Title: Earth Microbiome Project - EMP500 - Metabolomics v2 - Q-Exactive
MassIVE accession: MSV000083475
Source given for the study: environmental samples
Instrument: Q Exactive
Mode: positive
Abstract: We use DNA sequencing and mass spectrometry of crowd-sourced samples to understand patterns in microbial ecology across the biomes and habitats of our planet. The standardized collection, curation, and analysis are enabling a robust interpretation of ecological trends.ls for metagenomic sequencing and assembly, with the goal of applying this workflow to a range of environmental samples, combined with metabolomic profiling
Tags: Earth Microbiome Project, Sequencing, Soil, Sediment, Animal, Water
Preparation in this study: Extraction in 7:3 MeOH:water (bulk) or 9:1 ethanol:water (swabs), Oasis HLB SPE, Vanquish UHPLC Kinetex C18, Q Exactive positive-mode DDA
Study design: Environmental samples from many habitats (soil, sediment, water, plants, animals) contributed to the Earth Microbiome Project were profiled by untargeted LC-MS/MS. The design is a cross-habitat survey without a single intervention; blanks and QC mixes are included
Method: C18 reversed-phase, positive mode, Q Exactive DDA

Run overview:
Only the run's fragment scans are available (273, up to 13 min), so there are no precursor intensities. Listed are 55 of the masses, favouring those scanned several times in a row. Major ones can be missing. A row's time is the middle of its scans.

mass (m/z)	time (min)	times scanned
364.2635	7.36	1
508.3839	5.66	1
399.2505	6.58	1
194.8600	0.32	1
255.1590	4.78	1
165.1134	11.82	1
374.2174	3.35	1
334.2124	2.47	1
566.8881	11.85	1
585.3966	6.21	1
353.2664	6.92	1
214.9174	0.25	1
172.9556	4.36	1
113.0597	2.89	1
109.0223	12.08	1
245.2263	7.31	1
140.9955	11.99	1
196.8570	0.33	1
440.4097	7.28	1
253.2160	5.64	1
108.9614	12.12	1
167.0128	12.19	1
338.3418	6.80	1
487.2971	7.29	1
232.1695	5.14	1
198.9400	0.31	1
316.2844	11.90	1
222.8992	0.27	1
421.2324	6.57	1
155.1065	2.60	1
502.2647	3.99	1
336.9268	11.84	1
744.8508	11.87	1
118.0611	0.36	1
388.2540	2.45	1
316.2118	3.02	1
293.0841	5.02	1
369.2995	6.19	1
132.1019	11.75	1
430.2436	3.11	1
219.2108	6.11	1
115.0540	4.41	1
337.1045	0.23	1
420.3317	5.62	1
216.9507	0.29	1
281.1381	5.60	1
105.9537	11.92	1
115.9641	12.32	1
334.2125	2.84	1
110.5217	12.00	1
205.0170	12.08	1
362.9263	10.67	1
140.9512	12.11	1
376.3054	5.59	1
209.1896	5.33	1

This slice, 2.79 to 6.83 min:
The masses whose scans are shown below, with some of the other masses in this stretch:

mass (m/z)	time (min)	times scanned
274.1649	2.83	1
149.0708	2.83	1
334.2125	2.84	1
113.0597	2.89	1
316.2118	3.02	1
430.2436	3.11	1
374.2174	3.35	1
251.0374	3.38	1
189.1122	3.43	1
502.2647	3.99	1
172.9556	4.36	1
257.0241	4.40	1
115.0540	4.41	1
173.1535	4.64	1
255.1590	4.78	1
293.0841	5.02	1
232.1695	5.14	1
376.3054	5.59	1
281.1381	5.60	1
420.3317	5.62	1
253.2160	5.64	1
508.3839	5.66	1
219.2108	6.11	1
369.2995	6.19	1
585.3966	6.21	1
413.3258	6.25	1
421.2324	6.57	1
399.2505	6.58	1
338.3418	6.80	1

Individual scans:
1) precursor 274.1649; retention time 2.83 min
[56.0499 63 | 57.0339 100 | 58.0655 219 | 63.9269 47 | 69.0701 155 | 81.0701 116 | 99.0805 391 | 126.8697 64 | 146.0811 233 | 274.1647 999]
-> Ion formula probably C13H24NO5+.
Annotated peaks: m/z 56.0499 C3H6N+ | m/z 57.0339 C3H5O+ | m/z 58.0655 C3H8N+ | m/z 69.0701 C5H9+ | m/z 81.0701 C6H9+ | m/z 99.0805 C6H11O+ | m/z 146.0811 C6H12NO3+ | m/z 274.1647 precursor

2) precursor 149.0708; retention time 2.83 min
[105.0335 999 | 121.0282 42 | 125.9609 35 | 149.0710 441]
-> Ion C8H9N2O+, likely [M+H]+ of C8H8N2O; structure open.
Annotated peaks: m/z 105.0335 C7H5O+ | m/z 149.0710 precursor
Chance of each structure for C8H8N2O [M+H]+: 5-methyl-1,3-dihydrobenzimidazol-2-one, Cc1ccc2[nH]c(=O)[nH]c2c1 0.28 | 4-methyl-1,3-dihydrobenzimidazol-2-one, Cc1cccc2[nH]c(=O)[nH]c12 0.05 | not listed 0.67

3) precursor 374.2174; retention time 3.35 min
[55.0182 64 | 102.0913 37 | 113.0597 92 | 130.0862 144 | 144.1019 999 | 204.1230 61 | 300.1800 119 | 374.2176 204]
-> Formula only (level 4): ion C18H32NO7+; adduct uncertain.
Annotated peaks: m/z 55.0182 C3H3O+ | m/z 113.0597 C6H9O2+ | m/z 204.1230 C9H18NO4+ | m/z 300.1800 C15H26NO5+ | m/z 374.2176 precursor

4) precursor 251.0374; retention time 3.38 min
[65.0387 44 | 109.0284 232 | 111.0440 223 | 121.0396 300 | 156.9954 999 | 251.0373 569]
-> [M+H]+, C12H10O4S, O=S(=O)(c1ccc(O)cc1)c1ccc(O)cc1, Bisphenol S [level 2]. Compound class: Benzenoids > Benzene and substituted derivatives.
Annotated peaks: m/z 65.0387 C5H5+ | m/z 109.0284 C6H5O2+ | m/z 111.0440 C6H7O2+ | m/z 156.9954 C6H5O3S+ (piece *S(=O)(=O)c1ccc(O)cc1) | m/z 251.0373 precursor

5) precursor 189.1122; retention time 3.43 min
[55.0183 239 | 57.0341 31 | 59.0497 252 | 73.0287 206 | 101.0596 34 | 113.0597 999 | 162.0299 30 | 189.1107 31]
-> The ion is C9H17O4+.
Annotated peaks: m/z 55.0183 C3H3O+ | m/z 59.0497 C3H7O+ | m/z 73.0287 C3H5O2+ | m/z 113.0597 C6H9O2+ | m/z 189.1107 precursor

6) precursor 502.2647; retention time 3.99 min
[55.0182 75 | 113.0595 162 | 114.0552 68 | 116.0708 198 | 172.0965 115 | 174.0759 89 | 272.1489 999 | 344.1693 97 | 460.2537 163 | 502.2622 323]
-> Ion formula probably C25H36N5O6+. A better scan would help confirm this.
Annotated peaks: m/z 55.0182 C3H3O+ | m/z 113.0595 C6H9O2+ | m/z 114.0552 C5H8NO2+ | m/z 116.0708 C5H10NO2+ | m/z 172.0965 C8H14NO3+ | m/z 174.0759 C7H12NO4+ | m/z 272.1489 C13H22NO5+ | m/z 502.2622 precursor

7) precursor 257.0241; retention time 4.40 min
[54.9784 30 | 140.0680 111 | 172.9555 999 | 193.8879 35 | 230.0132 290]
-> Ion C11H11Cl2N2O+, likely [M+H]+ of C11H10Cl2N2O; structure open. Class: Benzene and substituted derivatives.
Annotated peaks: m/z 172.9555 C7H3Cl2O+ | m/z 230.0132 C10H10Cl2NO+

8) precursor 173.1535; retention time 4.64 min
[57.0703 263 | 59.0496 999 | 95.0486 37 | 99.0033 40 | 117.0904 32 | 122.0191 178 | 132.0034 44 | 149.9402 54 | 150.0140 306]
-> Ion C10H21O2+, likely [M+H]+ of C10H20O2; structure open.
Annotated peaks: m/z 57.0703 C4H9+ | m/z 59.0496 C3H7O+
Chance of each structure for C10H20O2 [M+H]+: Heptanal propyleneglycol acetal, CCCCCCC1OCC(C)O1 0.44 | not listed 0.56

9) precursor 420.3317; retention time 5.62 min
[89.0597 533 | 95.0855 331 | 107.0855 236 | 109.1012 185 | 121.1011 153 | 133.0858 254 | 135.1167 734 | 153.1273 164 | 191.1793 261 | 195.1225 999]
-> Ion C22H46NO6+, likely [M+NH4]+ of C22H42O6; structure open.
Annotated peaks: m/z 95.0855 C7H11+ | m/z 107.0855 C8H11+ | m/z 109.1012 C8H13+ | m/z 121.1011 C9H13+ | m/z 135.1167 C10H15+ | m/z 153.1273 C10H17O+ | m/z 191.1793 C14H23+ | m/z 195.1225 C8H19O5+

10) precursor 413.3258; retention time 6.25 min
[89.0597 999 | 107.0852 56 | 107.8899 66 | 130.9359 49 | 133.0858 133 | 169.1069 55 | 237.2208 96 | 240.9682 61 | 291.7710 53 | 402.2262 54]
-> The ion is C24H45O5+.
Annotated peaks: m/z 107.0852 C8H11+ | m/z 237.2208 C16H29O+

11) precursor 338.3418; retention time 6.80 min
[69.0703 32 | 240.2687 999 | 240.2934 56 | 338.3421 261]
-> The ion is C22H44NO+.
Annotated peaks: m/z 240.2687 C16H34N+ | m/z 338.3421 precursor
Chance of each structure for C22H43NO [M+H]+: C=C(C)CCCCCCCN(CCCCCC)CC1(CO)CCC1 0.11 | not listed 0.89

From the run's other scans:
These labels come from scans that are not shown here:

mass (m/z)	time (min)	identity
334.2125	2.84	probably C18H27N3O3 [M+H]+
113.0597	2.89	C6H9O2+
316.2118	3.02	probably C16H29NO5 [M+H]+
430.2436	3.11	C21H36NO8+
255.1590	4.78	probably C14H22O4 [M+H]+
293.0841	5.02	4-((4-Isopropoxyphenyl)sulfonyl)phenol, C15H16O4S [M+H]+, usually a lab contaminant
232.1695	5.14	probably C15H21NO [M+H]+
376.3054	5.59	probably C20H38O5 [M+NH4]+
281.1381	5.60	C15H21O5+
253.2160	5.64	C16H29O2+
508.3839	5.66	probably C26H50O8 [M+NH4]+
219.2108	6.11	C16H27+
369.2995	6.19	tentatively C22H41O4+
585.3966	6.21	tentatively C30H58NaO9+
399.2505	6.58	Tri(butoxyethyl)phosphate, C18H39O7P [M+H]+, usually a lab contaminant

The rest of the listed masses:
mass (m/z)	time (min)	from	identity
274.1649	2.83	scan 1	tentatively C13H24NO5+
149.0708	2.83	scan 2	probably C8H8N2O [M+H]+
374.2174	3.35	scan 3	C18H32NO7+
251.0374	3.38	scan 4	putatively Bisphenol S, C12H10O4S [M+H]+, usually a lab contaminant
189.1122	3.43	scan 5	C9H17O4+
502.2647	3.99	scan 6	tentatively C25H36N5O6+
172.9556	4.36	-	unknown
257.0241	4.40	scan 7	probably C11H10Cl2N2O [M+H]+
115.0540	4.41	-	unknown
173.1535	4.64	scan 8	probably C10H20O2 [M+H]+
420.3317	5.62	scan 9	probably C22H42O6 [M+NH4]+
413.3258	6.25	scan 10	C24H45O5+
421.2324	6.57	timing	probably [M+Na]+ of the molecule that gives 399.2505 (Tri(butoxyethyl)phosphate), usually a lab contaminant
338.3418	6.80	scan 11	C22H44NO+

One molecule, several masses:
- At 6.58 min, 2 masses probably come from one molecule, Tri(butoxyethyl)phosphate (C18H39O7P), usually a lab contaminant: 399.2505 [M+H]+ and 421.2324 [M+Na]+.